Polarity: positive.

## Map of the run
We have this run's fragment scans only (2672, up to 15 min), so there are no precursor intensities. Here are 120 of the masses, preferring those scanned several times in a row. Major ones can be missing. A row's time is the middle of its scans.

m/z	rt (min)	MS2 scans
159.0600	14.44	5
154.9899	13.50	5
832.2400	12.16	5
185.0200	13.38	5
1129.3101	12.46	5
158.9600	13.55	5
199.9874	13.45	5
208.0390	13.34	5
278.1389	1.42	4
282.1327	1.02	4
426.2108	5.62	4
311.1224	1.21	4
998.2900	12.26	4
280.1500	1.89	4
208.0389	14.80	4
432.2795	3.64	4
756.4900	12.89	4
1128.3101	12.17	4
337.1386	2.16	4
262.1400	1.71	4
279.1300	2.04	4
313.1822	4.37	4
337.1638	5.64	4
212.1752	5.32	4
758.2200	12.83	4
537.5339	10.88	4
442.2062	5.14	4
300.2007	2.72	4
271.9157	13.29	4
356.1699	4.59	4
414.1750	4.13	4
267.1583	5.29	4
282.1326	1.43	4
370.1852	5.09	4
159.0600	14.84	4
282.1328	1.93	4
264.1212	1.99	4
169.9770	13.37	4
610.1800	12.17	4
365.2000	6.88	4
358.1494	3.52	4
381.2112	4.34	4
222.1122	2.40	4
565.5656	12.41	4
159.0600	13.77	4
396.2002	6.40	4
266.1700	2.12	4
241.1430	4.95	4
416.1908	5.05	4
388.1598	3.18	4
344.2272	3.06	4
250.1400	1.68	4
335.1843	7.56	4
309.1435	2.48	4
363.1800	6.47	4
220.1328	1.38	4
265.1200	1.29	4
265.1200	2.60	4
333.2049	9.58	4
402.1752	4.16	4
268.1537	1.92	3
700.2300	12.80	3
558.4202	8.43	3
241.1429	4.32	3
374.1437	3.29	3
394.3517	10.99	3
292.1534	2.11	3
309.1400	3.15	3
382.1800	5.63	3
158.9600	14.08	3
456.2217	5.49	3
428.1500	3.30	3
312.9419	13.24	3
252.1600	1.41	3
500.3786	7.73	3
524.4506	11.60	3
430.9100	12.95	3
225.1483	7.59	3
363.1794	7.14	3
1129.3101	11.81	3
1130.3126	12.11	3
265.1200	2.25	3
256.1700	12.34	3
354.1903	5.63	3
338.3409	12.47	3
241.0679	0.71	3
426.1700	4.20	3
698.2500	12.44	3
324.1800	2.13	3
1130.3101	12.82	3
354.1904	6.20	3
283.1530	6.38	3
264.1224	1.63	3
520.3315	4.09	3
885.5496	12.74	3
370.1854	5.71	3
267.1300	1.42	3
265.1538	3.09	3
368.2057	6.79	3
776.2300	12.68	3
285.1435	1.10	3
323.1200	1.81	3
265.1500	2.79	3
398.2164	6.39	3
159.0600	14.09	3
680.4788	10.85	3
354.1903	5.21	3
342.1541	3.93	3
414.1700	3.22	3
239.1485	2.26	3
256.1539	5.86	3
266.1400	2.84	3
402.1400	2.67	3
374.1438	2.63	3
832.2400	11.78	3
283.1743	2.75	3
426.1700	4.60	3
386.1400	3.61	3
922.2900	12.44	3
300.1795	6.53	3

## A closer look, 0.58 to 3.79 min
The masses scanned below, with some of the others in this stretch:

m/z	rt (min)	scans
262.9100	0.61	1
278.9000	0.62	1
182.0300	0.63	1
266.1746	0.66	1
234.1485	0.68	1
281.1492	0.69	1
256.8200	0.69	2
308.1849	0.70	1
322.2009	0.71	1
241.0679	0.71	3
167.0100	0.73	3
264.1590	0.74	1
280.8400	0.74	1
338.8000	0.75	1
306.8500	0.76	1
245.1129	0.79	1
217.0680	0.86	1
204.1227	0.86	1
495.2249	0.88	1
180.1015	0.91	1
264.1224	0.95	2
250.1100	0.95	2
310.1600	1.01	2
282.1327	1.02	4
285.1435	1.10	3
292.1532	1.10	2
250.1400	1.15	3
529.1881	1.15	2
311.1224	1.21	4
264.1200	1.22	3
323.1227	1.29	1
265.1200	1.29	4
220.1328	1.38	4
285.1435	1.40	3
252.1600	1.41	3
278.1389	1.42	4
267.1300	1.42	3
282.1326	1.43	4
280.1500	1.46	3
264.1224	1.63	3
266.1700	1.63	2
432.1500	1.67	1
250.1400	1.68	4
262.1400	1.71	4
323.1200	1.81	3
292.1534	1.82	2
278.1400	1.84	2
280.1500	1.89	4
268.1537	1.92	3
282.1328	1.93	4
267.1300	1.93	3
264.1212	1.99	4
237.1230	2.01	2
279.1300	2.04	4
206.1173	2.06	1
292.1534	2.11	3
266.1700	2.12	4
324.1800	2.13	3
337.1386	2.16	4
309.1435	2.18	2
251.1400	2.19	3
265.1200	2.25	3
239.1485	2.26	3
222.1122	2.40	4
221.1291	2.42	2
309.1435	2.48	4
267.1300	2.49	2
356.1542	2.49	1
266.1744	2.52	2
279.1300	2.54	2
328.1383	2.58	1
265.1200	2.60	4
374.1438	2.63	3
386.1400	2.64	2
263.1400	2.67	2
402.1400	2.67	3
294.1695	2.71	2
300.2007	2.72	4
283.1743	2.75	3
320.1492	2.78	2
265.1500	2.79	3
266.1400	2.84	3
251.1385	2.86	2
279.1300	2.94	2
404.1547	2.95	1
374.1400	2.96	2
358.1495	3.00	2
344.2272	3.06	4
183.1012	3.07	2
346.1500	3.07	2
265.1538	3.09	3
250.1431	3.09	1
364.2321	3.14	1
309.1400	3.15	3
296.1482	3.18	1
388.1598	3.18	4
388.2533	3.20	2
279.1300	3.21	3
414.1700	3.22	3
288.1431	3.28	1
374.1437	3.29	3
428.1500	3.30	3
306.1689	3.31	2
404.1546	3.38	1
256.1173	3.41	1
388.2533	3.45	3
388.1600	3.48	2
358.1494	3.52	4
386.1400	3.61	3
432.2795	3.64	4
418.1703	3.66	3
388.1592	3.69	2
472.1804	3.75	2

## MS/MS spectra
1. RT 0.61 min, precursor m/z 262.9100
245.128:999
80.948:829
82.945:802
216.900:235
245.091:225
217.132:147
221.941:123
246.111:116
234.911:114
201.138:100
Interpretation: Reads as inorganic or metal-containing ion. A better scan would help confirm this.

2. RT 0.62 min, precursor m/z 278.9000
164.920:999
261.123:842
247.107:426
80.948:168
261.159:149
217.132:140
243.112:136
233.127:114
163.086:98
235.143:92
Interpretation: Reads as inorganic or metal-containing ion. A better scan would help confirm this.

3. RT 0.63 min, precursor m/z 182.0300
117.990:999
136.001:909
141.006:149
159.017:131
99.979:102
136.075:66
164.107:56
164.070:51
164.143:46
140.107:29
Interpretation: Ranked ion formulas (unconfirmed): C5H12NO2S2+, score 0.10.

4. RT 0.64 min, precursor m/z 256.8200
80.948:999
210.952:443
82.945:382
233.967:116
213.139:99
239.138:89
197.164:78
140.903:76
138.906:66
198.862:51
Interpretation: Reads as inorganic or metal-containing ion.

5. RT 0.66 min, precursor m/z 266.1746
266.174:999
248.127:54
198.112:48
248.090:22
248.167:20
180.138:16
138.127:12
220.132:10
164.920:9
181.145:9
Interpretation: Tentative composition C15H24NO3+. A better scan would help confirm this.
Assigned peaks:
  266.174 precursor
  220.132 C13H18NO2+
  198.112 C10H16NO3+
  180.138 C11H18NO+
  138.127 C9H16N+

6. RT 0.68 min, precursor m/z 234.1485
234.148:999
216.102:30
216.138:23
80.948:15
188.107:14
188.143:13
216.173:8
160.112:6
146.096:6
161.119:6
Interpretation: Composition C14H20NO2+; not identified further.
Assigned peaks:
  234.148 precursor
  216.138 C14H18NO+
  188.143 C13H18N+
  188.107 C12H14NO+
  161.119 C11H15N+•
  160.112 C11H14N+
  146.096 C10H12N+

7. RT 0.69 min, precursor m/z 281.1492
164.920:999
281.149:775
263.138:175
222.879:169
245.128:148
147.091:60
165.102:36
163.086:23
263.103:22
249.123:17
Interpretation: Composition C14H21N2O4+; not identified further. A better scan would help confirm this.

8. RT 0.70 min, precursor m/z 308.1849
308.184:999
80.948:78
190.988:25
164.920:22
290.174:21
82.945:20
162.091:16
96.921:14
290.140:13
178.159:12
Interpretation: Composition C17H26NO4+; not identified further. A better scan would help confirm this.

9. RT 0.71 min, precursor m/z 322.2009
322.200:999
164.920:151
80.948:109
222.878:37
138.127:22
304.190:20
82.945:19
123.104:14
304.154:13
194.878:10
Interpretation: Tentative composition C18H28NO4+. A better scan would help confirm this.

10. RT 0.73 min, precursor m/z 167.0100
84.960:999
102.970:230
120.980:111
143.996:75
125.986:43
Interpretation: Likely calcium adduct ion: CaC3H8N2O2Na+.

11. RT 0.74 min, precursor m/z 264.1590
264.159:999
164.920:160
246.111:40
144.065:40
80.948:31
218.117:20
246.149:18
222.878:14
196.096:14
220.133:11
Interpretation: Tentative composition C15H22NO3+. A better scan would help confirm this.

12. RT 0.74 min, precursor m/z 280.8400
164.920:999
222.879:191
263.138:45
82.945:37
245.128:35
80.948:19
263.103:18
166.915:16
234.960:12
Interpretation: Reads as inorganic or metal-containing ion.

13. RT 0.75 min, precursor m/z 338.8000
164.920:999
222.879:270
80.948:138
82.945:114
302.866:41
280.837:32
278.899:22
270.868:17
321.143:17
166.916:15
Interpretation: Reads as inorganic or metal-containing ion.

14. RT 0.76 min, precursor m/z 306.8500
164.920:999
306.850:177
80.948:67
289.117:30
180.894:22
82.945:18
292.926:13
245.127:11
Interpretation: Reads as inorganic or metal-containing ion.

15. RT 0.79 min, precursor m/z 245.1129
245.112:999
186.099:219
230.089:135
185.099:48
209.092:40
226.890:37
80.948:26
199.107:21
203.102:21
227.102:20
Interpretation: Likely Palythine, COC1=C(NCC(=O)O)CC(O)(CO)CC1=N (C10H16N2O5, [M+H]+). Likely class: Carboxylic acids and derivatives.
Candidates for C10H16N2O5 [M+H]+, with the chance of each:
  0.77 Palythine, COC1=C(NCC(=O)O)CC(O)(CO)CC1=N
  0.23 something else
Assigned peaks:
  245.112 precursor
  230.089 C9H14N2O5+•
  227.102 C10H15N2O4+
  209.092 C10H13N2O3+
  203.102 C8H15N2O4+
  199.107 C9H15N2O3+

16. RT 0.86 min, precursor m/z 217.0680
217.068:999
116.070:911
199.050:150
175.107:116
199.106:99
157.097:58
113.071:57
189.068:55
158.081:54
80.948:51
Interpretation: Reads as inorganic or metal-containing ion. A better scan would help confirm this.

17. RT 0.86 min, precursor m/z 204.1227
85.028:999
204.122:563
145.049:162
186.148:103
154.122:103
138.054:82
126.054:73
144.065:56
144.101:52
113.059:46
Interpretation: Composition C9H18NO4+; not identified further.
Assigned peaks:
  204.122 precursor
  145.049 C6H9O4+
  144.101 C7H14NO2+
  144.065 C6H10NO3+
  138.054 C7H8NO2+
  126.054 C6H8NO2+
  113.059 C6H9O2+
  85.028 C4H5O2+

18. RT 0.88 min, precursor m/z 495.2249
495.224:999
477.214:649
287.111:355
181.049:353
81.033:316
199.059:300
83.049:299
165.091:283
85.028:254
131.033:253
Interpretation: Formula only (level 4): ion C22H39O10S+; adduct uncertain.
Assigned peaks:
  495.224 precursor
  477.214 C22H37O9S+
  287.111 C13H19O7+
  199.059 C9H11O5+
  181.049 C9H9O4+
  165.091 C10H13O2+
  131.033 C5H7O4+
  85.028 C4H5O2+
  83.049 C5H7O+
  81.033 C5H5O+

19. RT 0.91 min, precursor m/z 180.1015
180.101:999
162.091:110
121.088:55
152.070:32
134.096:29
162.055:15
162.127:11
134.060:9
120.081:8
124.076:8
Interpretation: C10H14NO2+; most likely C10H13NO2 as [M+H]+. No structure assigned.
Candidates for C10H13NO2 [M+H]+, with the chance of each:
  0.10 fusaric acid, CCCCc1ccc(C(=O)O)nc1
  0.04 3-(5-ethyl-2-pyridinyl)propanoic acid, CCc1ccc(CCC(=O)O)nc1
  0.86 something else
Assigned peaks:
  180.101 precursor
  162.091 C10H12NO+
  152.070 C8H10NO2+
  134.096 C9H12N+
  134.060 C8H8NO+
  124.076 C7H10NO+
  120.081 C8H10N+

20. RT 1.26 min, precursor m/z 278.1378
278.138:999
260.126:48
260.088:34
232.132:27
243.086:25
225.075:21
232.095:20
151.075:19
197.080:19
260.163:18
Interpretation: Composition C15H20NO4+; not identified further.
Assigned peaks:
  278.138 precursor
  260.126 C15H18NO3+
  232.132 C14H18NO2+
  232.095 C13H14NO3+
  197.080 C10H13O4+
  151.075 C9H11O2+

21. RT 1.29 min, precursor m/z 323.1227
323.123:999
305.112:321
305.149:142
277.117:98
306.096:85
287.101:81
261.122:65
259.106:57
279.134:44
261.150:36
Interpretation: Composition C15H19N2O6+; not identified further.
Assigned peaks:
  323.123 precursor
  306.096 C15H16NO6+
  305.112 C15H17N2O5+
  287.101 C15H15N2O4+
  277.117 C14H17N2O4+
  261.122 C14H17N2O3+
  259.106 C14H15N2O3+

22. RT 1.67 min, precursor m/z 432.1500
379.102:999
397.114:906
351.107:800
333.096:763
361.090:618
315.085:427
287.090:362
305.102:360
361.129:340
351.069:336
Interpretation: C18H26NO11+; most likely C18H22O11 as [M+NH4]+. No structure assigned.
Assigned peaks:
  379.102 C18H19O9+
  361.090 C18H17O8+
  351.107 C17H19O8+
  351.069 C16H15O9+
  333.096 C17H17O7+
  315.085 C17H15O6+
  305.102 C16H17O6+
  287.090 C16H15O5+

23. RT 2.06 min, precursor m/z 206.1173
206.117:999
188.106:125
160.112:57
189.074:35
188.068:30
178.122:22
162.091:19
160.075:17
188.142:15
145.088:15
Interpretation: Composition C12H16NO2+; not identified further.
Assigned peaks:
  206.117 precursor
  188.106 C12H14NO+
  178.122 C11H16NO+
  162.091 C10H12NO+
  160.112 C11H14N+
  160.075 C10H10NO+

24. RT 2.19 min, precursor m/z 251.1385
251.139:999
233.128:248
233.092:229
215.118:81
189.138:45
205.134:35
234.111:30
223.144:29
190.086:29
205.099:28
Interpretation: Composition C13H19N2O3+; not identified further.
Assigned peaks:
  251.139 precursor
  234.111 C13H16NO3+
  233.128 C13H17N2O2+
  223.144 C12H19N2O2+
  215.118 C13H15N2O+
  205.134 C12H17N2O+
  190.086 C11H12NO2+
  189.138 C12H17N2+

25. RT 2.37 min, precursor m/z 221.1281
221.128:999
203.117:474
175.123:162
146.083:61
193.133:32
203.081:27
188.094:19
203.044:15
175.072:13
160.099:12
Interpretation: Composition C12H17N2O2+; not identified further.
Assigned peaks:
  221.128 precursor
  203.117 C12H15N2O+
  193.133 C11H17N2O+
  175.123 C11H15N2+
  146.083 C9H10N2+•

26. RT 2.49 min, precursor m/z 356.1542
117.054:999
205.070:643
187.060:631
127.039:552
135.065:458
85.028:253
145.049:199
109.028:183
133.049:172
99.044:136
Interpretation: C13H26NO10+; most likely C13H22O10 as [M+NH4]+. No structure assigned. Likely class: Glycerolipids.
Assigned peaks:
  205.070 C8H13O6+
  187.060 C8H11O5+
  145.049 C6H9O4+
  135.065 C5H11O4+
  133.049 C5H9O4+
  127.039 C6H7O3+
  117.054 C5H9O3+
  109.028 C6H5O2+
  99.044 C5H7O2+
  85.028 C4H5O2+

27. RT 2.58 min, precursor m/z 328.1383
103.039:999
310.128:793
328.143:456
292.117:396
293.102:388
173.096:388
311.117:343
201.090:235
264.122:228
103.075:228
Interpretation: Composition C15H22NO7+; not identified further.
Assigned peaks:
  310.128 C15H20NO6+
  293.102 C15H17O6+
  292.117 C15H18NO5+
  264.122 C14H18NO4+
  201.090 C13H13O2+
  173.096 C12H13O+
  103.075 C5H11O2+
  103.039 C4H7O3+

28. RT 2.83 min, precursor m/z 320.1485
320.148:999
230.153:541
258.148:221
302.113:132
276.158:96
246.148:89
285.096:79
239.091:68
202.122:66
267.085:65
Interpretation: Composition C17H22NO5+; not identified further.
Assigned peaks:
  320.148 precursor
  302.113 C17H18O5+•
  276.158 C16H22NO3+
  258.148 C16H20NO2+
  246.148 C15H20NO2+
  239.091 C12H15O5+
  230.153 C15H20NO+
  202.122 C13H16NO+

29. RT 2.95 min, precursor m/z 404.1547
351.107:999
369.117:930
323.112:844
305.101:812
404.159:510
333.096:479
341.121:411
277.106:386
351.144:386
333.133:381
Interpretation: C17H26NO10+; most likely C17H22O10 as [M+NH4]+. No structure assigned.
Assigned peaks:
  369.117 C17H21O9+
  351.107 C17H19O8+
  341.121 C16H21O8+
  333.096 C17H17O7+
  323.112 C16H19O7+
  305.101 C16H17O6+
  277.106 C15H17O5+

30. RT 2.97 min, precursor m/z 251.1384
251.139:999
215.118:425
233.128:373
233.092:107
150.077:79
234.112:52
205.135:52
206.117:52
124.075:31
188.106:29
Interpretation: C13H19N2O3+; most likely C13H18N2O3 as [M+H]+. No structure assigned.
Assigned peaks:
  251.139 precursor
  234.112 C13H16NO3+
  233.128 C13H17N2O2+
  215.118 C13H15N2O+
  206.117 C12H16NO2+
  188.106 C12H14NO+
  124.075 C7H10NO+

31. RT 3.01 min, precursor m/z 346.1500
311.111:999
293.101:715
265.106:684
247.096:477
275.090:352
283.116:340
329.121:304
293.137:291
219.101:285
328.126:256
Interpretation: C15H24NO8+; most likely C15H20O8 as [M+NH4]+. No structure assigned.
Assigned peaks:
  329.121 C15H21O8+
  311.111 C15H19O7+
  293.101 C15H17O6+
  283.116 C14H19O6+
  275.090 C15H15O5+
  265.106 C14H17O5+
  247.096 C14H15O4+
  219.101 C13H15O3+

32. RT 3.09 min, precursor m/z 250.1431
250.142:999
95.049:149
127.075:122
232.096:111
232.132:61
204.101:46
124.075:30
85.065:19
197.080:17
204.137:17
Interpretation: Composition C14H20NO3+; not identified further.
Assigned peaks:
  250.142 precursor
  232.132 C14H18NO2+
  204.137 C13H18NO+
  204.101 C12H14NO2+
  127.075 C7H11O2+
  124.075 C7H10NO+
  95.049 C6H7O+
  85.065 C5H9O+

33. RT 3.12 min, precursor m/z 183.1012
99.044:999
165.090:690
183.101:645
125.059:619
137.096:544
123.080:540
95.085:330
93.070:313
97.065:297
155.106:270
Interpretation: Composition C10H15O3+; not identified further.
Assigned peaks:
  183.101 precursor
  165.090 C10H13O2+
  155.106 C9H15O2+
  137.096 C9H13O+
  125.059 C7H9O2+
  123.080 C8H11O+
  99.044 C5H7O2+
  97.065 C6H9O+
  95.085 C7H11+
  93.070 C7H9+

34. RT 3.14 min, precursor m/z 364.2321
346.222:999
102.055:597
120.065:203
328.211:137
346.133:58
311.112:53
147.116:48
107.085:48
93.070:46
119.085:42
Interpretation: Tentative composition C17H34NO7+.
Assigned peaks:
  346.222 C17H32NO6+
  328.211 C17H30NO5+
  147.116 C11H15+
  120.065 C4H10NO3+
  119.085 C9H11+
  107.085 C8H11+
  102.055 C4H8NO2+
  93.070 C7H9+

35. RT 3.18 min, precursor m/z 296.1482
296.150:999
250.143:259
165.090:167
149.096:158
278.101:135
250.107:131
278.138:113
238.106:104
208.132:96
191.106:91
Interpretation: C15H22NO5+; most likely C15H21NO5 as [M+H]+. No structure assigned.
Assigned peaks:
  296.150 precursor
  278.138 C15H20NO4+
  250.143 C14H20NO3+
  250.107 C13H16NO4+
  238.106 C12H16NO4+
  208.132 C12H18NO2+
  191.106 C12H15O2+
  165.090 C10H13O2+
  149.096 C10H13O+

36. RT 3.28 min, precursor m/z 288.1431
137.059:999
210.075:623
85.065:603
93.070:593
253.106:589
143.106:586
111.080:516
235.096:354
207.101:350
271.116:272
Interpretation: Composition C13H22NO6+; not identified further.
Assigned peaks:
  271.116 C13H19O6+
  253.106 C13H17O5+
  235.096 C13H15O4+
  210.075 C10H12NO4+
  207.101 C12H15O3+
  143.106 C8H15O2+
  137.059 C8H9O2+
  111.080 C7H11O+
  93.070 C7H9+
  85.065 C5H9O+

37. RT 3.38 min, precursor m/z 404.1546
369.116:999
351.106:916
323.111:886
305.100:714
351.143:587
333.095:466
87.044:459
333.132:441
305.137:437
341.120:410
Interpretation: C17H26NO10+; most likely C17H22O10 as [M+NH4]+. No structure assigned.
Assigned peaks:
  369.116 C17H21O9+
  351.106 C17H19O8+
  333.095 C17H17O7+
  323.111 C16H19O7+
  305.100 C16H17O6+
  87.044 C4H7O2+

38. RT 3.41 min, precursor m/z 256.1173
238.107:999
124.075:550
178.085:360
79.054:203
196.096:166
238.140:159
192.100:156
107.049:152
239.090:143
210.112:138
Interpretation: Composition C12H18NO5+; not identified further.
Assigned peaks:
  239.090 C12H15O5+
  238.107 C12H16NO4+
  210.112 C11H16NO3+
  196.096 C10H14NO3+
  178.085 C10H12NO2+
  124.075 C7H10NO+
  107.049 C7H7O+
  79.054 C6H7+

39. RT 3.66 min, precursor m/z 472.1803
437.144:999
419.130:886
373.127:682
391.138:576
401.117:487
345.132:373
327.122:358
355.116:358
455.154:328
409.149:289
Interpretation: C21H30NO11+; most likely C21H26O11 as [M+NH4]+. No structure assigned.
Assigned peaks:
  455.154 C21H27O11+
  437.144 C21H25O10+
  409.149 C20H25O9+
  391.138 C20H23O8+
  373.127 C20H21O7+
  355.116 C20H19O6+
  345.132 C19H21O6+
  327.122 C19H19O5+

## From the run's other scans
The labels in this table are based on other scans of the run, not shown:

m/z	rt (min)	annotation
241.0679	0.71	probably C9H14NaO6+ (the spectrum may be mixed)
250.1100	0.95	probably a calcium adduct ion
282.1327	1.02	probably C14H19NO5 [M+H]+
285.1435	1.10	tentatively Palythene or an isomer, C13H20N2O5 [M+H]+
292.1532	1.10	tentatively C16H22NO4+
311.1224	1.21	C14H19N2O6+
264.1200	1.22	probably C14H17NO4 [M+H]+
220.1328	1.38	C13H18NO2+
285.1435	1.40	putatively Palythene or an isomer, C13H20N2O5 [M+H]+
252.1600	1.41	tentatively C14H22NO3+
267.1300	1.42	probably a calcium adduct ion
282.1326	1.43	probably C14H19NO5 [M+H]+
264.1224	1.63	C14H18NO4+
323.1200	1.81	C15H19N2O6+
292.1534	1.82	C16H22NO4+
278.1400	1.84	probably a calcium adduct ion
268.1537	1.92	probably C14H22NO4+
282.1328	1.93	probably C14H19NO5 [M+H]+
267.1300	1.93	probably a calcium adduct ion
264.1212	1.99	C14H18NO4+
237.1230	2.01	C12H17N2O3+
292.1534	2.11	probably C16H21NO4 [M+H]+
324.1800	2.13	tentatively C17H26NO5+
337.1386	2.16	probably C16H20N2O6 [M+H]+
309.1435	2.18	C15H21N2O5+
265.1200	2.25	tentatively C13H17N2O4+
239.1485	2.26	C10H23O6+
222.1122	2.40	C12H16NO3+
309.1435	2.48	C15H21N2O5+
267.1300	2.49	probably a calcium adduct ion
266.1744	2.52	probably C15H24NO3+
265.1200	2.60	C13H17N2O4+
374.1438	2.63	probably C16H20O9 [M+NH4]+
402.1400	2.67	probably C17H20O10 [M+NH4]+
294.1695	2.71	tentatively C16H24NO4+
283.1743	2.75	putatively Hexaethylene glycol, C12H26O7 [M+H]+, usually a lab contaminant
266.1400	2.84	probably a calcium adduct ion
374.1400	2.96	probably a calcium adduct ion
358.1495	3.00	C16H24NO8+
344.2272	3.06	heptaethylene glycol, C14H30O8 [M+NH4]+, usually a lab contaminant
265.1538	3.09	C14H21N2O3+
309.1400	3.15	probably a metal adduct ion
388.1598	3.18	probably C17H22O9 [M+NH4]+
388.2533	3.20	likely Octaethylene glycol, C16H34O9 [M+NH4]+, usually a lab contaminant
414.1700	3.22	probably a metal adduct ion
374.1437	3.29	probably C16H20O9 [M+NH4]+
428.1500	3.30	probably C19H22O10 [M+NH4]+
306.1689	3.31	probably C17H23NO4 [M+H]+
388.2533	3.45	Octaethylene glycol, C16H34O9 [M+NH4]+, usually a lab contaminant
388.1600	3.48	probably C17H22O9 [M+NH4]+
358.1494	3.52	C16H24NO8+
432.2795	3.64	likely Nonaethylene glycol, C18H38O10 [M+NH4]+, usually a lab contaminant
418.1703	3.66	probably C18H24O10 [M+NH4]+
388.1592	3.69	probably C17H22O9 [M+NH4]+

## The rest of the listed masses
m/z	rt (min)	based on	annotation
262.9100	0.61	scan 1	probably an inorganic or metal-containing ion
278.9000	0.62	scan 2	probably an inorganic or metal-containing ion
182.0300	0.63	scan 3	unknown
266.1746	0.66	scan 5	tentatively C15H24NO3+
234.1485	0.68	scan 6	C14H20NO2+
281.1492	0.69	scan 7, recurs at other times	probably C14H21N2O4+ (perhaps background, or a peak's tail)
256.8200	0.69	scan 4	probably an inorganic or metal-containing ion
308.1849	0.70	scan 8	probably C17H26NO4+
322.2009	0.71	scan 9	tentatively C18H28NO4+
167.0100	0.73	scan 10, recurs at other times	probably a calcium adduct ion (perhaps background, or a peak's tail)
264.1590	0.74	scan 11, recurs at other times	tentatively C15H22NO3+ (perhaps background, or a peak's tail)
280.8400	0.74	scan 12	probably an inorganic or metal-containing ion
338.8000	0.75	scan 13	probably an inorganic or metal-containing ion
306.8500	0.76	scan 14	probably an inorganic or metal-containing ion
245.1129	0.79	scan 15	likely Palythine, C10H16N2O5 [M+H]+
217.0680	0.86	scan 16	probably an inorganic or metal-containing ion
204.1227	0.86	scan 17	C9H18NO4+
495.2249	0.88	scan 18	C22H39O10S+
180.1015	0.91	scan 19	probably C10H13NO2 [M+H]+
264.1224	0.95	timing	probably [M+H-H2O]+ of the molecule that gives 282.1327 (C14H19NO5)
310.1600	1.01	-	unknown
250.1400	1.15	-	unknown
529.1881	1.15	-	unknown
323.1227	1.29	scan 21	C15H19N2O6+
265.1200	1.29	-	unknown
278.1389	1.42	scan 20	C15H20NO4+
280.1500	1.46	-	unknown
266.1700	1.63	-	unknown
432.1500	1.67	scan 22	probably C18H22O11 [M+NH4]+
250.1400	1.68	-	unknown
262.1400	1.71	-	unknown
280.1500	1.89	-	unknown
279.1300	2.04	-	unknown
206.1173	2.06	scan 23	C12H16NO2+
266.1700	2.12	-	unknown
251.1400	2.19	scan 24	C13H19N2O3+
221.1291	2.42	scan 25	C12H17N2O2+
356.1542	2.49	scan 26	probably C13H22O10 [M+NH4]+
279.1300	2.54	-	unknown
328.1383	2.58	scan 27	C15H22NO7+
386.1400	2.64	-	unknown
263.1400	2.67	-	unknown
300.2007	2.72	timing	probably [M+NH4]+ of the molecule that gives 283.1743 (putatively Hexaethylene glycol), usually a lab contaminant
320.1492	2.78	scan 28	C17H22NO5+
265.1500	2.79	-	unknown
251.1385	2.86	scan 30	probably C13H18N2O3 [M+H]+
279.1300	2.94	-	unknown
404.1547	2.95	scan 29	probably C17H22O10 [M+NH4]+
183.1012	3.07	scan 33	C10H15O3+
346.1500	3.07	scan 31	probably C15H20O8 [M+NH4]+
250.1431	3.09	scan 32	C14H20NO3+
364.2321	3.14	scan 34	tentatively C17H34NO7+
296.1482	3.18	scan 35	probably C15H21NO5 [M+H]+
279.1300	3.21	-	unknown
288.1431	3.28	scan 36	C13H22NO6+
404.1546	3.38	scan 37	probably C17H22O10 [M+NH4]+
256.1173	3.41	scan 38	C12H18NO5+
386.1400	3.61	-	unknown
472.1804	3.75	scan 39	probably C21H26O11 [M+NH4]+

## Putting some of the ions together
- At 1.02 min, 2 masses probably come from one molecule, C14H19NO5: 282.1327 [M+H]+ and 264.1224 [M+H-H2O]+.
- At 2.75 min, 2 masses probably come from one molecule, putatively Hexaethylene glycol (C12H26O7), usually a lab contaminant: 283.1743 [M+H]+ and 300.2007 [M+NH4]+.